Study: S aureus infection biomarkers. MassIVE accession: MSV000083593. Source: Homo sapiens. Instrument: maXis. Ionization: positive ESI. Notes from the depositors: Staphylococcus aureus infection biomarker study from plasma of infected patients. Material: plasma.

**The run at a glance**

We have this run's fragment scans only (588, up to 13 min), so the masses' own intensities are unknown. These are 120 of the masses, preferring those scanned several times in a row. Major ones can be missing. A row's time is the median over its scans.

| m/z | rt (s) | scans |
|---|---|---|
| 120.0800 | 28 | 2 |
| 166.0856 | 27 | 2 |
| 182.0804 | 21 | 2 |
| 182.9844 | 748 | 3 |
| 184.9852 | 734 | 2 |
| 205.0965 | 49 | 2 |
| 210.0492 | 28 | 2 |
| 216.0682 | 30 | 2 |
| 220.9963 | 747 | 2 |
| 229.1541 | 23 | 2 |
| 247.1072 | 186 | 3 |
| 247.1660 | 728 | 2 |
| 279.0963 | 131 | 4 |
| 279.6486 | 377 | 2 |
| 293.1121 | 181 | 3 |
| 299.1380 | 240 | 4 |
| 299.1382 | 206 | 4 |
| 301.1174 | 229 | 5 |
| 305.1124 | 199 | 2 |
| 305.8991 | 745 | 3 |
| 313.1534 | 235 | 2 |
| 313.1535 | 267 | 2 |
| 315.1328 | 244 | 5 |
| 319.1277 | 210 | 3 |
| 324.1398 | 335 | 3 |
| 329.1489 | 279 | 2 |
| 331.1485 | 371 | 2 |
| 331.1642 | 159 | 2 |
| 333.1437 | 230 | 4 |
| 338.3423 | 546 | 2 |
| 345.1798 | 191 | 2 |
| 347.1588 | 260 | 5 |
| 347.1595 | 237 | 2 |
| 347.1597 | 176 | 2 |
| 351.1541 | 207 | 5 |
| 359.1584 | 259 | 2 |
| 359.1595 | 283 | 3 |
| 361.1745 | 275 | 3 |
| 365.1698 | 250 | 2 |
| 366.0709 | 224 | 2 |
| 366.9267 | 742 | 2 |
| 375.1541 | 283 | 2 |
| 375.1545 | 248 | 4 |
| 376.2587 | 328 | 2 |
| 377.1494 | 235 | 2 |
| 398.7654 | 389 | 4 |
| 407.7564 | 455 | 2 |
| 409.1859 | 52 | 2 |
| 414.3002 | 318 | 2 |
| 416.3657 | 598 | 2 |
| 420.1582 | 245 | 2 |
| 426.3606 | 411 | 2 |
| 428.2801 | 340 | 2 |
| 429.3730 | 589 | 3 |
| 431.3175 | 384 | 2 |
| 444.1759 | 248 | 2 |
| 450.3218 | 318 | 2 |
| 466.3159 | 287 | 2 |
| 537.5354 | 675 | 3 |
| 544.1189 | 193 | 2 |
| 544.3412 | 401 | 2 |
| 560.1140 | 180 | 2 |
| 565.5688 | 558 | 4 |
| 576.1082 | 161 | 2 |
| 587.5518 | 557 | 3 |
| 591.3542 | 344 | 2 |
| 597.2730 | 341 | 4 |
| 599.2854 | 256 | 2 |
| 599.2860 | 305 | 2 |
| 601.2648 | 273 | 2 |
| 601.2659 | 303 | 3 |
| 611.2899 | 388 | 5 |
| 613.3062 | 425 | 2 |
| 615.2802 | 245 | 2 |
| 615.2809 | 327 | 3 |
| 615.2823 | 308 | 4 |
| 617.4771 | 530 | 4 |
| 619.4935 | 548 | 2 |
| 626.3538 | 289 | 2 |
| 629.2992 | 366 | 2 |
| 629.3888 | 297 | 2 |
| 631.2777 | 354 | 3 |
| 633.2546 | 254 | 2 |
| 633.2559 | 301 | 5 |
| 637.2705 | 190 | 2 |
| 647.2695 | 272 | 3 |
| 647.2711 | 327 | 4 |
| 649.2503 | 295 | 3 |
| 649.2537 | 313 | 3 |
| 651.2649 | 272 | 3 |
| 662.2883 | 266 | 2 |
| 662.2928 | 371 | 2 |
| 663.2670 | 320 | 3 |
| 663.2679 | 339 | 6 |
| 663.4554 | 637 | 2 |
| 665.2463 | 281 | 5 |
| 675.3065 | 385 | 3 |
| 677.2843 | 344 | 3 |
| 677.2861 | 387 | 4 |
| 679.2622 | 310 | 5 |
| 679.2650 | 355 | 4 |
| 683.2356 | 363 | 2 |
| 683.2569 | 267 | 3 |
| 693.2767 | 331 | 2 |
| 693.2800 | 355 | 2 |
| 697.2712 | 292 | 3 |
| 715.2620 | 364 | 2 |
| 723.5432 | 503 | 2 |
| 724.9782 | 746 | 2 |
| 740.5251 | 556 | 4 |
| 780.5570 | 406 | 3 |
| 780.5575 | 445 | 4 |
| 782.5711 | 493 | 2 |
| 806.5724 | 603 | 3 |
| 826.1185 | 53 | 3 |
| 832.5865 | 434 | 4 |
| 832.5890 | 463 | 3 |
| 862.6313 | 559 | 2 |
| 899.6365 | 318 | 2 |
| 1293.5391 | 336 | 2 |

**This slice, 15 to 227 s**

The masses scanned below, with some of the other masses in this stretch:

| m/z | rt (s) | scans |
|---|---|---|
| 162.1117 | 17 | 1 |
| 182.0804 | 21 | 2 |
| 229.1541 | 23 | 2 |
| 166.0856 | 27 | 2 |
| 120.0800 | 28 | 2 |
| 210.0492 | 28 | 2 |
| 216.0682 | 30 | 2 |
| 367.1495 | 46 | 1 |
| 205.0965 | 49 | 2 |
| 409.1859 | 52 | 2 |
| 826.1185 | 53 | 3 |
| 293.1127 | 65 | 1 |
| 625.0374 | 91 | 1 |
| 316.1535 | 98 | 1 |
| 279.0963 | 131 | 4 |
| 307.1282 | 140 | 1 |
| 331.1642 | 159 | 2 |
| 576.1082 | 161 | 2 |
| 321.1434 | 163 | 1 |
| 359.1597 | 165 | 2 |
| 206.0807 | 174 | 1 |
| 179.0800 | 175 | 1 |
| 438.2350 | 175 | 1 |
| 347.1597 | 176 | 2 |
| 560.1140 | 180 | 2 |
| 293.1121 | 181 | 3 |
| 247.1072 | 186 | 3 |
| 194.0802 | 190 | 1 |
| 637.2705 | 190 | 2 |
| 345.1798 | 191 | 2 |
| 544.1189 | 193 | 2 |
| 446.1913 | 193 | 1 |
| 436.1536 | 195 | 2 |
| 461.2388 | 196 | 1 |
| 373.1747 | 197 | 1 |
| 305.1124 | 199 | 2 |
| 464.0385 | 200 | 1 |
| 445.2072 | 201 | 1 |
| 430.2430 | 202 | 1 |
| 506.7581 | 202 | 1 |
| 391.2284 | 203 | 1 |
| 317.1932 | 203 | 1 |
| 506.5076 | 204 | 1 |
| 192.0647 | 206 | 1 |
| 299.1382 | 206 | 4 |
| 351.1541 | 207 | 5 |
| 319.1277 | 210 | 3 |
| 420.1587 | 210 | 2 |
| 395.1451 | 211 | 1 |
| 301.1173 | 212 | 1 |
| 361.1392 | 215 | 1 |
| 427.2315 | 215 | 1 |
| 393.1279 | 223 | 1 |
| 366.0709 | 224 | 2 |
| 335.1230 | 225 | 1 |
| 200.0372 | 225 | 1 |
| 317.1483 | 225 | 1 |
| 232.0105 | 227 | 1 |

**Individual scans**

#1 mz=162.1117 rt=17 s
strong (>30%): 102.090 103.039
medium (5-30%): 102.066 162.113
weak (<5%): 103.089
Fragment formulas: 103.039 C4H7O3+, 102.090 C5H12NO+. The ion is C7H16NO3+. Likely class: Organonitrogen compounds.

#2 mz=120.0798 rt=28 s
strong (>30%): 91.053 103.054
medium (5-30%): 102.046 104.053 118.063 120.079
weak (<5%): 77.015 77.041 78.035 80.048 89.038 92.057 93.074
The ion is C8H10N+.

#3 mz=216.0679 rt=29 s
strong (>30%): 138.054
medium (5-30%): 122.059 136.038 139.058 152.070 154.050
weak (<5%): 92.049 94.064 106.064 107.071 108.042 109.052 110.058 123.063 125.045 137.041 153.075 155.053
Ion C9H14NO3S+, likely [M+H]+ of C9H13NO3S; structure open.
Chance of each structure for C9H13NO3S [M+H]+:
  3,4-dimethoxy-2-(methylsulfinylmethyl)pyridine, COc1ccnc(CS(C)=O)c1OC: 0.36
  none of these: 0.64

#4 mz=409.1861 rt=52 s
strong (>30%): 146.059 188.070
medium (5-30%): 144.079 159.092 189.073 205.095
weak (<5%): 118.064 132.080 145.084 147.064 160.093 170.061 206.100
The ion is C22H25N4O4+. Likely class: Indoles and derivatives.

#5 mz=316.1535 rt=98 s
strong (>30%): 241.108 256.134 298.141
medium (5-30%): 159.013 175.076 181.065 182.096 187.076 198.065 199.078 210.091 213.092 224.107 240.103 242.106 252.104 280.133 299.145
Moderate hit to oxycodone, COc1ccc2c3c1OC1C(=O)CCC4(O)C(C2)N(C)CCC314; C18H21NO4 as [M+H]+. The formula is firmer than the structure.

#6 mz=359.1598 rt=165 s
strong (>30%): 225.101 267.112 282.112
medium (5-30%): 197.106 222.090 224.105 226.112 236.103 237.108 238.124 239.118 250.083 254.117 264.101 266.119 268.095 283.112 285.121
Precursor loses C3H9NO2 to 268.095, C6H10O5 to 197.106. Assigned ions: 282.112 C17H16NO3+, 267.112 C16H15N2O2+. Best ion formula, uncertain: C19H23N2O5+.

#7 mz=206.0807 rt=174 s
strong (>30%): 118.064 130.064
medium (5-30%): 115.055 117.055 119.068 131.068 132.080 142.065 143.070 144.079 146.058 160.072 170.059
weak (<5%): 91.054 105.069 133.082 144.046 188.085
Neutral formula C11H11NO3 ([M+H]+); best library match Indolelactic acid, SMILES O=C(O)C(O)Cc1c[nH]c2ccccc12.

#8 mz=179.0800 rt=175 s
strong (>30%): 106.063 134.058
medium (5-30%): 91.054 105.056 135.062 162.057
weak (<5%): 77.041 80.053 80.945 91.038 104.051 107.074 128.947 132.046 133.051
The ion is C9H11N2O2+.

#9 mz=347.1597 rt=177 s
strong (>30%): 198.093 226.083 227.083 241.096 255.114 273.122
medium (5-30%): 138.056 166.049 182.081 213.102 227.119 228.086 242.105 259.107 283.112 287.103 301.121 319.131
Ion C18H23N2O5+, likely [M+H]+ of C18H22N2O5; structure open. This scan alone may not settle the call.

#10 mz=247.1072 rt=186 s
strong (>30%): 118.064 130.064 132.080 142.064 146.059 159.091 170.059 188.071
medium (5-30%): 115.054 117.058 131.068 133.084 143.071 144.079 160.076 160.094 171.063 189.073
[M+H]+, C13H14N2O3, CC(=O)NC(Cc1c[nH]c2ccccc12)C(=O)O, N-Acetyltryptophan [level 2]

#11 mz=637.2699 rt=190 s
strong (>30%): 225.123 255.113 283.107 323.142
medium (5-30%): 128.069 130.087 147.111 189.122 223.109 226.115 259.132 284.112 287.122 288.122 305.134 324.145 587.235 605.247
By mass alone: 147.111 C6H15N2O2+. Formula: undetermined. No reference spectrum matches.

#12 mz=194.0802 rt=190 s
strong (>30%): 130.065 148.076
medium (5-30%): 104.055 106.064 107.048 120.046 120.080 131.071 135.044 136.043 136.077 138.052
Ion C10H12NO3+, likely [M+H]+ of C10H11NO3; structure open.
Chance of each structure for C10H11NO3 [M+H]+:
  4-(2-aminophenyl)-4-oxobutanoic acid, Nc1ccccc1C(=O)CCC(=O)O: 0.46
  none of these: 0.54

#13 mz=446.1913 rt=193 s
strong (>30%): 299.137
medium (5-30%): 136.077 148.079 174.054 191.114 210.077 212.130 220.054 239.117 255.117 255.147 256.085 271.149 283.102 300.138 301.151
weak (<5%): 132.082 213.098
Candidate ion formulas, none certain: C22H28N3O7+, score 0.11. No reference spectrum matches.

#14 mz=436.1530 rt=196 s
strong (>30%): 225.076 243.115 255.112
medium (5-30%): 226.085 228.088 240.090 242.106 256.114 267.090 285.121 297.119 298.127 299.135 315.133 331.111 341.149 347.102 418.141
Precursor loses H2O to 418.141. Candidate ion formulas, none certain: C21H27NO7P+, score 0.55; C20H26N3O6S+, score 0.29. Top candidate: [M+H]+ of C21H26NO7P. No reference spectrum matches.

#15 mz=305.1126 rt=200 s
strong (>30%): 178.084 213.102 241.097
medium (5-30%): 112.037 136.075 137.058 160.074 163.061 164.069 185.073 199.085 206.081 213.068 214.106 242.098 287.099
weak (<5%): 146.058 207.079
Precursor loses H2O to 287.099, CH2O2 + H2O to 241.097. Formula: undetermined. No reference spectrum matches.

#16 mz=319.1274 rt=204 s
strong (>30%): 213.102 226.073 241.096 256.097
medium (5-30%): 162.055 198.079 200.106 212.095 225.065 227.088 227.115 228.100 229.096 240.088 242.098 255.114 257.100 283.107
Ion C16H19N2O5+, likely [M+H]+ of C16H18N2O5; structure open.
Chance of each structure for C16H18N2O5 [M+H]+:
  C=CC1=C(C)C(O)(C=C2NC(=O)C(CCC(=O)O)=C2C)NC1=O: 0.09
  C=CC1=C(C)C(=O)NC1(O)C=C1NC(=O)C(CCC(=O)O)=C1C: 0.08
  C=CC1=C(C)C(=O)NC1=CC1(O)NC(=O)C(CCC(=O)O)=C1C: 0.05
  none of these: 0.78

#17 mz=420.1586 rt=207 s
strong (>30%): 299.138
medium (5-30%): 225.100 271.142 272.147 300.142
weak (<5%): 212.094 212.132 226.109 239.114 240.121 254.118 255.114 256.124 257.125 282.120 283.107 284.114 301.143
Ion C20H26N3O5S+, likely [M+H]+ of C20H25N3O5S; structure open.

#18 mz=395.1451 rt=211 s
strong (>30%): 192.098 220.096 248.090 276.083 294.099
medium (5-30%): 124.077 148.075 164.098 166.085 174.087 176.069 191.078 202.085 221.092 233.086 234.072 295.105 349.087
Candidate ion formulas, none certain: C18H23N2O8+, score 0.28. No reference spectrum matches.

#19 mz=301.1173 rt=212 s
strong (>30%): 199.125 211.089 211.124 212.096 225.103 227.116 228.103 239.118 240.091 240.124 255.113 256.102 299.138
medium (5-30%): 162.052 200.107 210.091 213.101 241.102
Precursor loses CH2O2 to 255.113, C2H2O3 to 227.116. Assigned ions: 255.113 C15H15N2O2+, 227.116 C14H15N2O+, 225.103 C14H13N2O+. Ion C16H17N2O4+, likely [M+H]+ of C16H16N2O4; structure open.

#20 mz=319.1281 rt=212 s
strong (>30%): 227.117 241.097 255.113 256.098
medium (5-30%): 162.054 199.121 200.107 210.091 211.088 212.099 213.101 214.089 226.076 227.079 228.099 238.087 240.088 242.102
Assigned product ions: 256.098 C15H14NO3+, 255.113 C15H15N2O2+, 227.117 C14H15N2O+. Ion C16H19N2O5+, likely [M+H]+ of C16H18N2O5; structure open.

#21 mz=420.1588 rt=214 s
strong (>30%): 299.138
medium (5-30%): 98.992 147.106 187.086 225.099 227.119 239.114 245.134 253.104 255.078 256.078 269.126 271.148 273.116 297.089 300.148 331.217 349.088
Ion C20H26N3O5S+, likely [M+H]+ of C20H25N3O5S; structure open. This scan alone may not settle the call.

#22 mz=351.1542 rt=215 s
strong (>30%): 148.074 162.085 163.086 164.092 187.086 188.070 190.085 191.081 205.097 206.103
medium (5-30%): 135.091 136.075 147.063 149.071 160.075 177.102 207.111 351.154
Precursor loses C6H10O4 to 205.097, C8H13NO5 to 148.074. Formula: undetermined. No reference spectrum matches.

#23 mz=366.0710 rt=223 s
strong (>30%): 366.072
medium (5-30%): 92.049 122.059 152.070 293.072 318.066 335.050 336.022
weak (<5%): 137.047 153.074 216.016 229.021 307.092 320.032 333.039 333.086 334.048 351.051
The ion is C16H14F2N3O3S+.

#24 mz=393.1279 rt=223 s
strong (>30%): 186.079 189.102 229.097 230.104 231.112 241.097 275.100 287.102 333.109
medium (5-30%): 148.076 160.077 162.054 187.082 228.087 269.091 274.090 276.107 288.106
Reads as calcium adduct ion (CaC14H27NO9+).

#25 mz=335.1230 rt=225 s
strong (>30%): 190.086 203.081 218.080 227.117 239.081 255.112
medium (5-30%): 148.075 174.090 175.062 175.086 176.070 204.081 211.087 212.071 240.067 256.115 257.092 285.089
Reads as calcium adduct ion (CaC12H25NO7+).

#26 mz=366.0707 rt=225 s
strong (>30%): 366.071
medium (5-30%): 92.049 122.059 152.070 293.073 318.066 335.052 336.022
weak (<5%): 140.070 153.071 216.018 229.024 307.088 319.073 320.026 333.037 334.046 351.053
Fragments: 336.022 C14H8F2N3O3S+, 307.088 C15H13F2N2O3+. The ion is C16H14F2N3O3S+.

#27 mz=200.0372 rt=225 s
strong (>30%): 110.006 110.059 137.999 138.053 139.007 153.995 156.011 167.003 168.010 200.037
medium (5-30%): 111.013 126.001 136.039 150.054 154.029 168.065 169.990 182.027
The ion is C8H10NO3S+.

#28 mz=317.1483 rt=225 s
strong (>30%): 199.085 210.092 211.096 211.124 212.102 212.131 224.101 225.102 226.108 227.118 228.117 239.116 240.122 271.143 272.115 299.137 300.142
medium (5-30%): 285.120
Precursor loses H2O to 299.137, CH4O to 285.120, CH2O2 to 271.143. Fragment formulas: 299.137 C17H19N2O3+, 271.143 C16H19N2O2+, 227.118 C14H15N2O+. Ion C17H21N2O4+, likely [M+H]+ of C17H20N2O4; structure open.

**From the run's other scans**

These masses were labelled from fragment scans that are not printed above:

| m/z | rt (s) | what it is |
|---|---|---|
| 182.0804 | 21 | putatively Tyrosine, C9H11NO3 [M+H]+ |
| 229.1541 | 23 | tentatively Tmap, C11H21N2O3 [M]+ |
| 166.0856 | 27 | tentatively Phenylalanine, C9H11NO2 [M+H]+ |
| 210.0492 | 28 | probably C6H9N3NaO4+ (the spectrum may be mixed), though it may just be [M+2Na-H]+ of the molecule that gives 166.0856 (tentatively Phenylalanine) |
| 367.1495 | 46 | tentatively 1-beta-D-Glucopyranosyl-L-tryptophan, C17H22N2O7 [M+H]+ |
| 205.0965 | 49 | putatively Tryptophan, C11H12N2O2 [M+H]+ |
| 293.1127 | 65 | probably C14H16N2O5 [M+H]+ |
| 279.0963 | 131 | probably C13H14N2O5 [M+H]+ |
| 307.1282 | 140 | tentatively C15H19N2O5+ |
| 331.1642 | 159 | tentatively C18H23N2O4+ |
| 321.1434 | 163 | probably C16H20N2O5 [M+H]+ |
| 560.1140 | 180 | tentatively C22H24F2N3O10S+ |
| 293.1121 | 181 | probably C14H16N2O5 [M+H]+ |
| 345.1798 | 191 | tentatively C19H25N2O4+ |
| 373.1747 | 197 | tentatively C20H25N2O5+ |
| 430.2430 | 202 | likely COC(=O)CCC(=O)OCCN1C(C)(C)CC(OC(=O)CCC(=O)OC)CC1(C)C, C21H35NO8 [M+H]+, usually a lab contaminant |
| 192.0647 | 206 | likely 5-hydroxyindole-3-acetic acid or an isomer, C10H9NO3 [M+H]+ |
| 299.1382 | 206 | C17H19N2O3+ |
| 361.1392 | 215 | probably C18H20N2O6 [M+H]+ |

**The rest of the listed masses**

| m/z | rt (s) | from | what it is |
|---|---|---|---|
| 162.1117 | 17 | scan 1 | C7H16NO3+ |
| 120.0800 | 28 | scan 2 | C8H10N+ |
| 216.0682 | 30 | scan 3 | probably C9H13NO3S [M+H]+ |
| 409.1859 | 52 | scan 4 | C22H25N4O4+ |
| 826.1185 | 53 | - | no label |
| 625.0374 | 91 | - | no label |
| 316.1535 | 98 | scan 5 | tentatively oxycodone or an isomer, C18H21NO4 [M+H]+ |
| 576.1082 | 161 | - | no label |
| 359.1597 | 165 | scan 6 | tentatively C19H23N2O5+ |
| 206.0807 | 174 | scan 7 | putatively Indolelactic acid, C11H11NO3 [M+H]+ |
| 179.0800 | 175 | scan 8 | C9H11N2O2+ |
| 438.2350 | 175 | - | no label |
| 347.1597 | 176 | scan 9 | probably C18H22N2O5 [M+H]+ |
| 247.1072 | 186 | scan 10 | putatively N-Acetyltryptophan, C13H14N2O3 [M+H]+ |
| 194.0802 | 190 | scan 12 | probably C10H11NO3 [M+H]+ |
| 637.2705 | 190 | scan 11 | no label |
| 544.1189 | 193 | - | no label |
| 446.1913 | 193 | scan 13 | no label |
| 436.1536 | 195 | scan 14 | no label |
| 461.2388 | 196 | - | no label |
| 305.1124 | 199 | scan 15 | no label |
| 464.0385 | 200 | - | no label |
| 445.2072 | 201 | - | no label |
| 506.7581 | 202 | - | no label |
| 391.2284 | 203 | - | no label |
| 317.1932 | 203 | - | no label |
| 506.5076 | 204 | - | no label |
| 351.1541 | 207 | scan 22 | no label |
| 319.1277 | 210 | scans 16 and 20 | probably C16H18N2O5 [M+H]+ |
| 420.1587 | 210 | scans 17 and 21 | probably C20H25N3O5S [M+H]+ |
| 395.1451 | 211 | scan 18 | no label |
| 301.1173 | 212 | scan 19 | probably C16H16N2O4 [M+H]+ |
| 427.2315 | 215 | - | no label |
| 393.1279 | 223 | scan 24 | probably a calcium adduct ion |
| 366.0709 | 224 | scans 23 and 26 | C16H14F2N3O3S+ |
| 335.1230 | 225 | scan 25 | probably a calcium adduct ion |
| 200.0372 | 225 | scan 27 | C8H10NO3S+ |
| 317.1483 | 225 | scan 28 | probably C17H20N2O4 [M+H]+ |
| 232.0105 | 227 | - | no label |